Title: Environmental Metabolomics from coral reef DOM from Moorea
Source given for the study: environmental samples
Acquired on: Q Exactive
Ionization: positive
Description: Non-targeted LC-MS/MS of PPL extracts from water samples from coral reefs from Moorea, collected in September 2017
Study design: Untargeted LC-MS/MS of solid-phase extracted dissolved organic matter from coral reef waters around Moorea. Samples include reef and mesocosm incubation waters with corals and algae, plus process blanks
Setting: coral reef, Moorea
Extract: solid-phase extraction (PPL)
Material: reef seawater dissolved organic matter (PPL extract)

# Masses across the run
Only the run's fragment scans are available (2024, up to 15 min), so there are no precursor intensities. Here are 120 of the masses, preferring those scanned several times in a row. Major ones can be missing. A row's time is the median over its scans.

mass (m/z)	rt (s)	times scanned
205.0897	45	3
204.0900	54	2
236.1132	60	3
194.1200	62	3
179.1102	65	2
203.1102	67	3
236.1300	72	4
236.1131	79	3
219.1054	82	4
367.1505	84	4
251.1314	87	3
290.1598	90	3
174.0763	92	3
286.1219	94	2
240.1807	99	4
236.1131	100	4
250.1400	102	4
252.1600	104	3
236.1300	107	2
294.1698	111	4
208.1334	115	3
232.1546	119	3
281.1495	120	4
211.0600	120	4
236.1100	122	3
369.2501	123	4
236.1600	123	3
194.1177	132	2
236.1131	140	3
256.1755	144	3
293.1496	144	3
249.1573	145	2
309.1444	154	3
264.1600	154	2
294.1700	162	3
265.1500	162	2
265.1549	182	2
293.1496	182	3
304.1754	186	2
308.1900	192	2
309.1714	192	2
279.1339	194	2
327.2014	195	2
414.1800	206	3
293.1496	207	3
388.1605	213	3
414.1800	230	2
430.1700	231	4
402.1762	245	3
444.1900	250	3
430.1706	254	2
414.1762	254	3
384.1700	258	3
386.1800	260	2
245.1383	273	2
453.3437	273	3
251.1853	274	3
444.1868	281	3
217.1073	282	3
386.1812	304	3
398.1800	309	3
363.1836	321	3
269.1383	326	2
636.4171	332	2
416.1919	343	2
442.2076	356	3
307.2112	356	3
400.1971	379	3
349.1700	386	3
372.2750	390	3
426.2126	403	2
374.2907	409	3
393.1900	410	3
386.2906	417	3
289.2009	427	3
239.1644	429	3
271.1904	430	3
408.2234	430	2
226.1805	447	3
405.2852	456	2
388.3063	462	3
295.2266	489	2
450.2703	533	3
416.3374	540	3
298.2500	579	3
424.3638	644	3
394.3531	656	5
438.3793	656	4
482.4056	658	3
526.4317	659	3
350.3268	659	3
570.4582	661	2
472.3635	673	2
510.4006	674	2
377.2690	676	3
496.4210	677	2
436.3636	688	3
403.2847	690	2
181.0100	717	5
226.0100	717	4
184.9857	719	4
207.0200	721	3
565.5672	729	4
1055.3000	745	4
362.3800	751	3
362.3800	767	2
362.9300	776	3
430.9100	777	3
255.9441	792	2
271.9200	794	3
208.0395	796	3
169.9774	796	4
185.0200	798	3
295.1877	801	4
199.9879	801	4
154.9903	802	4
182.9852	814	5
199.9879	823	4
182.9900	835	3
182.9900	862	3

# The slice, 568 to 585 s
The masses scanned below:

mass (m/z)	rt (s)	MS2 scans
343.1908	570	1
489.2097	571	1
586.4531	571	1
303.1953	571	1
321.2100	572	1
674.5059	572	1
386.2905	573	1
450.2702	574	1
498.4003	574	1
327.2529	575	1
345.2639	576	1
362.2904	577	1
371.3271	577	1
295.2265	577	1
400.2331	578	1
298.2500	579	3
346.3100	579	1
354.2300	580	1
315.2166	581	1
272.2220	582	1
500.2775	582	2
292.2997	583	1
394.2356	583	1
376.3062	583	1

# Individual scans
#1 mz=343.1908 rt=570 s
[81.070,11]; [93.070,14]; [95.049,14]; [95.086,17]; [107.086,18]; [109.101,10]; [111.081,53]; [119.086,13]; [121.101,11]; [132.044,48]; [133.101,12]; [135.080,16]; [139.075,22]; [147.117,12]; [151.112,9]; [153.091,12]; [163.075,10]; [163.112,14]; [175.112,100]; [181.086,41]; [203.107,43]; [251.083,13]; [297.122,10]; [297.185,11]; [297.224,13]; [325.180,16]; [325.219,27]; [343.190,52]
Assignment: The ion is C21H27O4+. Estimated probability 1.00.
Peak assignments: 81.070 C6H9+; 93.070 C7H9+; 95.049 C6H7O+; 95.086 C7H11+; 107.086 C8H11+; 109.101 C8H13+; 111.081 C7H11O+; 119.086 C9H11+; 121.101 C9H13+; 133.101 C10H13+; 135.080 C9H11O+; 139.075 C8H11O2+; 147.117 C11H15+; 151.112 C10H15O+; 153.091 C9H13O2+; 163.075 C10H11O2+; 163.112 C11H15O+; 175.112 C12H15O+; 181.086 C10H13O3+; 203.107 C13H15O2+; 297.185 C20H25O2+ (CH2O2 lost); 325.180 C21H25O3+ (H2O lost); 343.190 C21H27O4+ (precursor)

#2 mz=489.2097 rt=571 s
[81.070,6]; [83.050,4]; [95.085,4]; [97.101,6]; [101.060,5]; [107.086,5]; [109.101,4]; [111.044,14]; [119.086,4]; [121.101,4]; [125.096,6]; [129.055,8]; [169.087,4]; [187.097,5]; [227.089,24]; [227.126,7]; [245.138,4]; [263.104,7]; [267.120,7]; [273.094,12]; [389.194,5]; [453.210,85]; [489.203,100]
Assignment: By mass alone: 169.087 C9H13O3+, 129.055 C6H9O3+, 125.096 C8H13O+, 111.044 C6H7O2+, 109.101 C8H13+, 107.086 C8H11+, 101.060 C5H9O2+, 97.101 C7H13+, 81.070 C6H9+. Ranked ion formulas (unconfirmed): C24H34NaO9+ 0.35.

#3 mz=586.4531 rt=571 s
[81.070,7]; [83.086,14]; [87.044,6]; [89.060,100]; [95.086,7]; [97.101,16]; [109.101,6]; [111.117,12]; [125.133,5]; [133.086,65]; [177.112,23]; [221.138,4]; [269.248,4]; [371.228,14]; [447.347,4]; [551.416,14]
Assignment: Ion C29H64NO10+, likely [M+NH4]+ of C29H60O10; structure open. Estimated probability 0.92.
Peak assignments: 81.070 C6H9+; 83.086 C6H11+; 87.044 C4H7O2+; 89.060 C4H9O2+; 95.086 C7H11+; 97.101 C7H13+; 109.101 C8H13+; 111.117 C8H15+; 125.133 C9H17+; 133.086 C6H13O3+; 177.112 C8H17O4+; 221.138 C10H21O5+; 269.248 C17H33O2+; 371.228 C16H35O9+; 551.416 C29H59O9+ (H2O + NH3 lost)

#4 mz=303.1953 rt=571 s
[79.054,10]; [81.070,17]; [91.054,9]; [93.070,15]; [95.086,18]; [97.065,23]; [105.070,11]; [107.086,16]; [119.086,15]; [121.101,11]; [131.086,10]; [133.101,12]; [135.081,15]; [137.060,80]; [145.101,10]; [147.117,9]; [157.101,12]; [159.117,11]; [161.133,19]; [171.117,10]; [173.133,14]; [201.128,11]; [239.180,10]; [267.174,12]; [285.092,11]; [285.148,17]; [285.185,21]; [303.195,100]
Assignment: The ion is C19H27O3+. Estimated probability 1.00. Class: Steroids and steroid derivatives.
Peak assignments: 79.054 C6H7+; 81.070 C6H9+; 91.054 C7H7+; 93.070 C7H9+; 95.086 C7H11+; 97.065 C6H9O+; 105.070 C8H9+; 107.086 C8H11+; 119.086 C9H11+; 121.101 C9H13+; 131.086 C10H11+; 133.101 C10H13+; 135.081 C9H11O+; 137.060 C8H9O2+; 145.101 C11H13+; 147.117 C11H15+; 157.101 C12H13+; 159.117 C12H15+; 161.133 C12H17+; 171.117 C13H15+; 173.133 C13H17+; 201.128 C14H17O+; 239.180 C18H23+ (CH2O2 + H2O lost); 267.174 C19H23O+ (2 H2O lost); 285.185 C19H25O2+ (H2O lost); 303.195 C19H27O3+ (precursor)

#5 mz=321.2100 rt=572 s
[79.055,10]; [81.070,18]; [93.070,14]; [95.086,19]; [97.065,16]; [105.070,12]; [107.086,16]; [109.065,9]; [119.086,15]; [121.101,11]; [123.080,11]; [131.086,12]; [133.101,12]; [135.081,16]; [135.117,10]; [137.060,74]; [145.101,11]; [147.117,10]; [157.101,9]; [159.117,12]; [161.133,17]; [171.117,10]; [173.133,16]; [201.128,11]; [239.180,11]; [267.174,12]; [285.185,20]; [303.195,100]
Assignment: By mass alone: 173.133 C13H17+, 171.117 C13H15+, 161.133 C12H17+, 159.117 C12H15+, 157.101 C12H13+, 147.117 C11H15+, 145.101 C11H13+, 135.117 C10H15+, 133.101 C10H13+, 131.086 C10H11+, 121.101 C9H13+, 119.086 C9H11+, 109.065 C7H9O+, 107.086 C8H11+, 105.070 C8H9+, 97.065 C6H9O+, 95.086 C7H11+, 93.070 C7H9+, 81.070 C6H9+, 79.055 C6H7+.

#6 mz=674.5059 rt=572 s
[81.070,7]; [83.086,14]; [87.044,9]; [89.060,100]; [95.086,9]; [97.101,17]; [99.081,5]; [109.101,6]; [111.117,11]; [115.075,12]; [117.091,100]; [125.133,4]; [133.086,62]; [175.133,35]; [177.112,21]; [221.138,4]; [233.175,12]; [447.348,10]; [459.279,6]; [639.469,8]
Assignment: Ion C33H72NO12+, likely [M+NH4]+ of C33H68O12; structure open. Estimated probability 0.95.
Peak assignments: 81.070 C6H9+; 83.086 C6H11+; 87.044 C4H7O2+; 89.060 C4H9O2+; 95.086 C7H11+; 97.101 C7H13+; 99.081 C6H11O+; 109.101 C8H13+; 111.117 C8H15+; 115.075 C6H11O2+; 117.091 C6H13O2+; 125.133 C9H17+; 133.086 C6H13O3+; 175.133 C9H19O3+; 177.112 C8H17O4+; 221.138 C10H21O5+; 233.175 C12H25O4+; 459.279 C20H43O11+; 639.469 C33H67O11+ (H2O + NH3 lost)
Ranked candidates for C33H68O12 [M+NH4]+: 15% CCCCCCCCOCC(C)OCC(C)OCC(C)OCCOCCOCCOCCOCCOCCOCCOCCO (in silico); 85% other

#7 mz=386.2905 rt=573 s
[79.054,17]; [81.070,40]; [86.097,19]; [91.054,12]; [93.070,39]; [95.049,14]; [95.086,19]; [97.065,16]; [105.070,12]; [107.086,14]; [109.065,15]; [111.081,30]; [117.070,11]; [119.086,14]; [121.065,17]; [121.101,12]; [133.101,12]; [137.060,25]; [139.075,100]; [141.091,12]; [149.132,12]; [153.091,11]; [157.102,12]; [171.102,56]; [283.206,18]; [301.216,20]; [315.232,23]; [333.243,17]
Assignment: The ion is C21H40NO5+. Estimated probability 1.00.
Peak assignments: 79.054 C6H7+; 81.070 C6H9+; 91.054 C7H7+; 93.070 C7H9+; 95.049 C6H7O+; 95.086 C7H11+; 97.065 C6H9O+; 105.070 C8H9+; 107.086 C8H11+; 109.065 C7H9O+; 111.081 C7H11O+; 117.070 C9H9+; 119.086 C9H11+; 121.065 C8H9O+; 121.101 C9H13+; 133.101 C10H13+; 137.060 C8H9O2+; 139.075 C8H11O2+; 141.091 C8H13O2+; 149.132 C11H17+; 153.091 C9H13O2+; 157.102 C12H13+; 171.102 C9H15O3+; 283.206 C20H27O+; 301.216 C20H29O2+; 315.232 C21H31O2+; 333.243 C21H33O3+ (2 H2O + NH3 lost)

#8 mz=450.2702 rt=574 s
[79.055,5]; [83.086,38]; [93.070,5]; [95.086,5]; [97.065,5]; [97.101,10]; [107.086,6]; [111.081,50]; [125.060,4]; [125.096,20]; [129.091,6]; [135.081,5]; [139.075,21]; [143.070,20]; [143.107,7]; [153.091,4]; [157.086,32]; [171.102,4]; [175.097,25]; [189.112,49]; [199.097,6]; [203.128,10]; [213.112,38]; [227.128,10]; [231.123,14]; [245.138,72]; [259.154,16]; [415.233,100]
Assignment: Ion C21H40NO9+, likely [M+NH4]+ of C21H36O9; structure open. Estimated probability 1.00. Class: Glycerolipids.
Peak assignments: 79.055 C6H7+; 83.086 C6H11+; 93.070 C7H9+; 95.086 C7H11+; 97.065 C6H9O+; 97.101 C7H13+; 107.086 C8H11+; 111.081 C7H11O+; 125.060 C7H9O2+; 125.096 C8H13O+; 129.091 C7H13O2+; 135.081 C9H11O+; 139.075 C8H11O2+; 143.070 C7H11O3+; 143.107 C8H15O2+; 153.091 C9H13O2+; 157.086 C8H13O3+; 171.102 C9H15O3+; 175.097 C8H15O4+; 189.112 C9H17O4+; 199.097 C10H15O4+; 203.128 C10H19O4+; 213.112 C11H17O4+; 227.128 C12H19O4+; 231.123 C11H19O5+; 245.138 C12H21O5+; 259.154 C13H23O5+; 415.233 C21H35O8+ (H2O + NH3 lost)

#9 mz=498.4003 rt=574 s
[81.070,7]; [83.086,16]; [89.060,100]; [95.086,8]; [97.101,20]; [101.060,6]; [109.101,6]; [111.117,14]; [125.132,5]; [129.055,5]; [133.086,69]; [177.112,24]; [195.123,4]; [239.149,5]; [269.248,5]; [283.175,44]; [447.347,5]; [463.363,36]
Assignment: Ion C25H56NO8+, likely [M+NH4]+ of C25H52O8; structure open. Estimated probability 0.84.
Peak assignments: 81.070 C6H9+; 83.086 C6H11+; 89.060 C4H9O2+; 95.086 C7H11+; 97.101 C7H13+; 101.060 C5H9O2+; 109.101 C8H13+; 111.117 C8H15+; 125.132 C9H17+; 129.055 C6H9O3+; 133.086 C6H13O3+; 177.112 C8H17O4+; 195.123 C8H19O5+; 239.149 C10H23O6+; 269.248 C17H33O2+; 283.175 C12H27O7+; 463.363 C25H51O7+ (H2O + NH3 lost)
Ranked candidates for C25H52O8 [M+NH4]+: 10% CCCCCCCCCCCC(O)COCCOCCOCCOCCOCCOCCO (in silico); 4% CCCCCCCCCCCOCCOCCOCCOCCOCCOCCOCCO; 86% other

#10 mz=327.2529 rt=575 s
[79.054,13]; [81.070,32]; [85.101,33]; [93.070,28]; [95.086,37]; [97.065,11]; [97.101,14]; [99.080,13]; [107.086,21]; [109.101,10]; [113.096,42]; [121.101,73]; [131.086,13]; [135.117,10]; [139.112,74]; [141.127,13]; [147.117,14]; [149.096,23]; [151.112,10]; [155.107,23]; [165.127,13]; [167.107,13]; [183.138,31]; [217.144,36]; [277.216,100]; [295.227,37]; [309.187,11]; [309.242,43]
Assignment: Ion C19H35O4+, likely [M+H]+ of C19H34O4; structure open. Estimated probability 0.95.
Peak assignments: 79.054 C6H7+; 81.070 C6H9+; 85.101 C6H13+; 93.070 C7H9+; 95.086 C7H11+; 97.065 C6H9O+; 97.101 C7H13+; 99.080 C6H11O+; 107.086 C8H11+; 109.101 C8H13+; 113.096 C7H13O+; 121.101 C9H13+; 131.086 C10H11+; 135.117 C10H15+; 139.112 C9H15O+; 141.127 C9H17O+; 147.117 C11H15+; 149.096 C10H13O+; 151.112 C10H15O+; 155.107 C9H15O2+; 165.127 C11H17O+; 167.107 C10H15O2+; 183.138 C11H19O2+; 217.144 C11H21O4+; 277.216 C18H29O2+; 295.227 C18H31O3+ (CH4O lost); 309.242 C19H33O3+ (H2O lost)

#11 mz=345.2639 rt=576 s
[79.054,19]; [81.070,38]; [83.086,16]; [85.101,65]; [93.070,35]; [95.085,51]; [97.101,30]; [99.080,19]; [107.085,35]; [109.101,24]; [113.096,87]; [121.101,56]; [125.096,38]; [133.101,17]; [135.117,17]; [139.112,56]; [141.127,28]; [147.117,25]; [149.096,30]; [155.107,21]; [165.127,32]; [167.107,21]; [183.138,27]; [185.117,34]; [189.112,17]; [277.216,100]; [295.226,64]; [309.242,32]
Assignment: Tentatively the lipid FA 18:1;O3 methyl ester (C19H36O5, [M+H]+). Estimated probability 0.54.
Peak assignments: 79.054 C6H7+; 81.070 C6H9+; 83.086 C6H11+; 85.101 C6H13+; 93.070 C7H9+; 95.085 C7H11+; 97.101 C7H13+; 99.080 C6H11O+; 107.085 C8H11+; 109.101 C8H13+; 113.096 C7H13O+; 121.101 C9H13+; 125.096 C8H13O+; 133.101 C10H13+; 135.117 C10H15+; 139.112 C9H15O+; 141.127 C9H17O+; 147.117 C11H15+; 149.096 C10H13O+; 155.107 C9H15O2+; 165.127 C11H17O+; 167.107 C10H15O2+; 183.138 C11H19O2+; 185.117 C10H17O3+; 189.112 C9H17O4+; 277.216 C18H29O2+; 295.226 C18H31O3+; 309.242 C19H33O3+ (2 H2O lost)

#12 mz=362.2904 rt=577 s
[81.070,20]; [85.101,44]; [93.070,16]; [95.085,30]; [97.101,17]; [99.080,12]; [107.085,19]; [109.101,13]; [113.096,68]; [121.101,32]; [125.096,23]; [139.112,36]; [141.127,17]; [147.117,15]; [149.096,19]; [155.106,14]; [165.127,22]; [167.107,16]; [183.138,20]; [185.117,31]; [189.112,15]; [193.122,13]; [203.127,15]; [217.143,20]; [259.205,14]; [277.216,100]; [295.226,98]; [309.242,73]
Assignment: Elutes with scan 11, and together they fit one molecule, C19H36O5, as [M+H]+ there and [M+NH4]+ here. Tentatively the lipid FA 18:1;O3 methyl ester (C19H36O5, [M+NH4]+). Estimated probability 0.56.
Peak assignments: 81.070 C6H9+; 85.101 C6H13+; 93.070 C7H9+; 95.085 C7H11+; 97.101 C7H13+; 99.080 C6H11O+; 107.085 C8H11+; 109.101 C8H13+; 113.096 C7H13O+; 121.101 C9H13+; 125.096 C8H13O+; 139.112 C9H15O+; 141.127 C9H17O+; 147.117 C11H15+; 149.096 C10H13O+; 155.106 C9H15O2+; 165.127 C11H17O+; 167.107 C10H15O2+; 183.138 C11H19O2+; 185.117 C10H17O3+; 189.112 C9H17O4+; 193.122 C12H17O2+; 203.127 C10H19O4+; 217.143 C11H21O4+; 259.205 C18H27O+; 277.216 C18H29O2+; 295.226 C18H31O3+; 309.242 C19H33O3+ (2 H2O + NH3 lost)

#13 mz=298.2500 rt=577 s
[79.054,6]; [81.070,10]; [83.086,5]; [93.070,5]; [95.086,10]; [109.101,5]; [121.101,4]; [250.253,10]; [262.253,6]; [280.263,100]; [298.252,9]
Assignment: By mass alone: 109.101 C8H13+, 95.086 C7H11+, 93.070 C7H9+, 81.070 C6H9+, 79.054 C6H7+.

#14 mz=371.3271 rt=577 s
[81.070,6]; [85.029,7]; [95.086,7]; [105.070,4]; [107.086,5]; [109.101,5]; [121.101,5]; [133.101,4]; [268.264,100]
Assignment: The ion is C21H43N2O3+. Estimated probability 0.98.
Peak assignments: 81.070 C6H9+; 85.029 C4H5O2+; 95.086 C7H11+; 105.070 C8H9+; 107.086 C8H11+; 109.101 C8H13+; 121.101 C9H13+; 133.101 C10H13+; 268.264 C17H34NO+

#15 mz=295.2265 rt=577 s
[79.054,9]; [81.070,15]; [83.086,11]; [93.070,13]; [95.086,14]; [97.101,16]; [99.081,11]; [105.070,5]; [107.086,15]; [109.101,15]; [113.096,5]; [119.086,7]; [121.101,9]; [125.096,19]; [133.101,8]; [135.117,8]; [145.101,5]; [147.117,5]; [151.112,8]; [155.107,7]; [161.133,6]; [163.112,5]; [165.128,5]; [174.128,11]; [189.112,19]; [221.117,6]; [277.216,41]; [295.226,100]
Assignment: The ion is C18H31O3+. Estimated probability 1.00.
Peak assignments: 79.054 C6H7+; 81.070 C6H9+; 83.086 C6H11+; 93.070 C7H9+; 95.086 C7H11+; 97.101 C7H13+; 99.081 C6H11O+; 105.070 C8H9+; 107.086 C8H11+; 109.101 C8H13+; 113.096 C7H13O+; 119.086 C9H11+; 121.101 C9H13+; 125.096 C8H13O+; 133.101 C10H13+; 135.117 C10H15+; 145.101 C11H13+; 147.117 C11H15+; 151.112 C10H15O+; 155.107 C9H15O2+; 161.133 C12H17+; 163.112 C11H15O+; 165.128 C11H17O+; 277.216 C18H29O2+ (H2O lost); 295.226 C18H31O3+ (precursor)

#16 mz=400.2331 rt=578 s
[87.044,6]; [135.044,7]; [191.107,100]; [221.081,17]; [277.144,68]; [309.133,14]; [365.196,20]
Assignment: Ion C20H34NO7+, likely [M+NH4]+ of C20H30O7; structure open. Estimated probability 0.81.
Peak assignments: 87.044 C4H7O2+; 135.044 C8H7O2+; 191.107 C12H15O2+; 365.196 C20H29O6+ (H2O + NH3 lost)

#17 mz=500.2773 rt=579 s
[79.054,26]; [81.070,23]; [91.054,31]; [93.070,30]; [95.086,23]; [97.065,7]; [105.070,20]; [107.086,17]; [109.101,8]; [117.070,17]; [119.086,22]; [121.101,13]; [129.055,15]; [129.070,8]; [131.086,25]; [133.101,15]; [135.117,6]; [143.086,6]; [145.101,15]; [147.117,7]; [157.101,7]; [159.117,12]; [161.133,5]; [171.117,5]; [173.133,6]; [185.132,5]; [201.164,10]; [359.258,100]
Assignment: Fragments are those of a lysophosphatidylethanolamine. Mass fits LPE 20:5, C25H42NO7P, as [M+H]+.
Peak assignments: 79.054 C6H7+; 81.070 C6H9+; 91.054 C7H7+; 93.070 C7H9+; 95.086 C7H11+; 97.065 C6H9O+; 105.070 C8H9+; 107.086 C8H11+; 109.101 C8H13+; 117.070 C9H9+; 119.086 C9H11+; 121.101 C9H13+; 129.055 C6H9O3+; 129.070 C10H9+; 131.086 C10H11+; 133.101 C10H13+; 135.117 C10H15+; 143.086 C11H11+; 145.101 C11H13+; 147.117 C11H15+; 157.101 C12H13+; 159.117 C12H15+; 161.133 C12H17+; 171.117 C13H15+; 173.133 C13H17+; 185.132 C14H17+; 201.164 C15H21+; 359.258 C23H35O3+

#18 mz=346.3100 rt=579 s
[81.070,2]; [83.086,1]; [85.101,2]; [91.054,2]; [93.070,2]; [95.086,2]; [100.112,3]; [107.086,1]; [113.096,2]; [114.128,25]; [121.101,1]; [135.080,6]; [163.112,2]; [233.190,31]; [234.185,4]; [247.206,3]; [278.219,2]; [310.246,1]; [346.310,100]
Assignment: Best ion formula, uncertain: C23H40NO+. A better scan would help confirm this. Estimated probability 0.89.
Peak assignments: 81.070 C6H9+; 83.086 C6H11+; 85.101 C6H13+; 91.054 C7H7+; 93.070 C7H9+; 95.086 C7H11+; 100.112 C6H14N+; 107.086 C8H11+; 113.096 C7H13O+; 114.128 C7H16N+; 121.101 C9H13+; 135.080 C9H11O+; 163.112 C11H15O+; 233.190 C16H25O+; 234.185 C15H24NO+; 247.206 C17H27O+ (C6H13N lost); 346.310 C23H40NO+ (precursor)

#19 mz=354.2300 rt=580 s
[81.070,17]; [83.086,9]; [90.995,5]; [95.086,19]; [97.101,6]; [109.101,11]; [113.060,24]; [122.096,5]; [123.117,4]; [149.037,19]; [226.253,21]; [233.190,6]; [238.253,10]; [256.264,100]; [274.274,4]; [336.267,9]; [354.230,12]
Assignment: Ion C16H36NO5S+, likely [M+H]+ of C16H35NO5S; structure open. Estimated probability 0.94.
Peak assignments: 81.070 C6H9+; 83.086 C6H11+; 95.086 C7H11+; 97.101 C7H13+; 109.101 C8H13+; 113.060 C6H9O2+; 122.096 C8H12N+; 123.117 C9H15+; 226.253 C15H32N+; 256.264 C16H34NO+ (H2O4S lost); 274.274 C16H36NO2+ (SO3 lost); 354.230 C16H36NO5S+ (precursor)

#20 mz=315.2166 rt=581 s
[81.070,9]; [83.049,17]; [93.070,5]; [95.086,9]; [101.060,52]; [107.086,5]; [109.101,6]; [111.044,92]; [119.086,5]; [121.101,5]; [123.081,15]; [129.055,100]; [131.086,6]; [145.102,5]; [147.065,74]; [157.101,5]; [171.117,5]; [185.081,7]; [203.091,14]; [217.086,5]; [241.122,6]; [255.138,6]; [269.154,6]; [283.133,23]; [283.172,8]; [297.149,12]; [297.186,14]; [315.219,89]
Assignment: The ion is C17H31O5+. Estimated probability 0.98.
Peak assignments: 81.070 C6H9+; 83.049 C5H7O+; 93.070 C7H9+; 95.086 C7H11+; 101.060 C5H9O2+; 107.086 C8H11+; 109.101 C8H13+; 111.044 C6H7O2+; 119.086 C9H11+; 121.101 C9H13+; 123.081 C8H11O+; 129.055 C6H9O3+; 131.086 C10H11+; 145.102 C11H13+; 147.065 C6H11O4+; 157.101 C12H13+; 171.117 C13H15+; 185.081 C9H13O4+; 203.091 C9H15O5+; 315.219 C17H31O5+ (precursor)

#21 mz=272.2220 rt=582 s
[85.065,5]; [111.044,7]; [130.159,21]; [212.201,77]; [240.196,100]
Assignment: The ion is C15H30NO3+. Estimated probability 1.00. Class: Fatty Acyls.
Peak assignments: 85.065 C5H9O+; 111.044 C6H7O2+; 130.159 C8H20N+; 212.201 C13H26NO+ (C2H4O2 lost); 240.196 C14H26NO2+ (CH4O lost)

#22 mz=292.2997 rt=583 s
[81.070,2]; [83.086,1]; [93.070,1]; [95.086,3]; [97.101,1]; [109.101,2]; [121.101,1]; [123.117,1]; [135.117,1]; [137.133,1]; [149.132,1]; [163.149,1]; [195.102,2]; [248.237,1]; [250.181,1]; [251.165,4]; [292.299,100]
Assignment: Best ion formula, uncertain: C20H38N+. Estimated probability 0.68.
Peak assignments: 81.070 C6H9+; 83.086 C6H11+; 93.070 C7H9+; 95.086 C7H11+; 97.101 C7H13+; 109.101 C8H13+; 121.101 C9H13+; 123.117 C9H15+; 135.117 C10H15+; 137.133 C10H17+; 149.132 C11H17+; 163.149 C12H19+; 248.237 C17H30N+ (C3H8 lost); 292.299 C20H38N+ (precursor)
Ranked candidates for C20H37N [M+H]+: 11% CC(C)C1CCC2C(CCC3C(C)(CN)CCCC23C)C1; 8% CC1=C(CCC(C)CC=CC(C)CCN)C(C)(C)CCC1; 8% CC1=C(CCC(C)C=CCC(C)CCN)C(C)(C)CCC1; 73% other

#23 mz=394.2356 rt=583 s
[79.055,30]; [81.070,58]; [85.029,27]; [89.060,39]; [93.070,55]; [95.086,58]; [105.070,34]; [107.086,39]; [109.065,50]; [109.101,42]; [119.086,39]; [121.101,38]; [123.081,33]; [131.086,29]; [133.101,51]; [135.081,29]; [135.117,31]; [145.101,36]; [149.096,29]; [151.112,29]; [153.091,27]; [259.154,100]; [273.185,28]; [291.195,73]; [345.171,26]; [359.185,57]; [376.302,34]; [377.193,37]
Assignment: Best ion formula, uncertain: C19H37ClNO5+. A better scan would help confirm this. Estimated probability 0.87.
Peak assignments: 79.055 C6H7+; 81.070 C6H9+; 85.029 C4H5O2+; 93.070 C7H9+; 95.086 C7H11+; 105.070 C8H9+; 107.086 C8H11+; 109.065 C7H9O+; 109.101 C8H13+; 119.086 C9H11+; 121.101 C9H13+; 123.081 C8H11O+; 131.086 C10H11+; 133.101 C10H13+; 135.081 C9H11O+; 135.117 C10H15+; 145.101 C11H13+; 149.096 C10H13O+; 151.112 C10H15O+; 153.091 C9H13O2+; 259.154 C13H23O5+

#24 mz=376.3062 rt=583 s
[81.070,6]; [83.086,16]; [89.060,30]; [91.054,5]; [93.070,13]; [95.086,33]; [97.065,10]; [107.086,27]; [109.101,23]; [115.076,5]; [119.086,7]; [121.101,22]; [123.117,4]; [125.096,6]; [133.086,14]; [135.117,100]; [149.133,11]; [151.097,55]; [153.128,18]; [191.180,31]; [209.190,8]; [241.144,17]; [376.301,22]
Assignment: Ion C20H42NO5+, likely [M+NH4]+ of C20H38O5; structure open. Estimated probability 0.89.
Peak assignments: 81.070 C6H9+; 83.086 C6H11+; 91.054 C7H7+; 93.070 C7H9+; 95.086 C7H11+; 97.065 C6H9O+; 107.086 C8H11+; 109.101 C8H13+; 115.076 C6H11O2+; 119.086 C9H11+; 121.101 C9H13+; 123.117 C9H15+; 125.096 C8H13O+; 135.117 C10H15+; 149.133 C11H17+; 151.097 C6H15O4+; 153.128 C10H17O+; 191.180 C14H23+

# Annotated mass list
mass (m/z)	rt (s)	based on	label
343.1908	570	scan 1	C21H27O4+
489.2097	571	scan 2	unknown
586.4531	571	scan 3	probably C29H60O10 [M+NH4]+
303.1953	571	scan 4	C19H27O3+
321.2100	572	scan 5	unknown
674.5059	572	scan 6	probably C33H68O12 [M+NH4]+
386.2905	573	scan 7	C21H40NO5+
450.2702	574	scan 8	probably C21H36O9 [M+NH4]+
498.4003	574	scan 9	probably C25H52O8 [M+NH4]+
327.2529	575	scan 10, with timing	probably [M+H-H2O]+ of the molecule that gives 345.2639 (tentatively FA 18:1;O3 methyl ester)
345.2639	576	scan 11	tentatively FA 18:1;O3 methyl ester, C19H36O5 [M+H]+
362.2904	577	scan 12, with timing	probably [M+NH4]+ of the molecule that gives 345.2639 (tentatively FA 18:1;O3 methyl ester)
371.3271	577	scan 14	C21H43N2O3+
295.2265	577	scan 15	C18H31O3+
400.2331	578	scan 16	probably C20H30O7 [M+NH4]+
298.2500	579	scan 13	unknown
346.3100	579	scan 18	tentatively C23H40NO+
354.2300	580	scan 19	probably C16H35NO5S [M+H]+
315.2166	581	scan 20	C17H31O5+
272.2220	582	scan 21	C15H30NO3+
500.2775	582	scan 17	LPE 20:5, C25H42NO7P [M+H]+
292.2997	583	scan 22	tentatively C20H38N+
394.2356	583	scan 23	tentatively C19H37ClNO5+
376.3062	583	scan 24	probably C20H38O5 [M+NH4]+

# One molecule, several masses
- At 576 s, 3 masses probably come from one molecule, tentatively FA 18:1;O3 methyl ester (C19H36O5): 345.2639 [M+H]+, 362.2904 [M+NH4]+ and 327.2529 [M+H-H2O]+.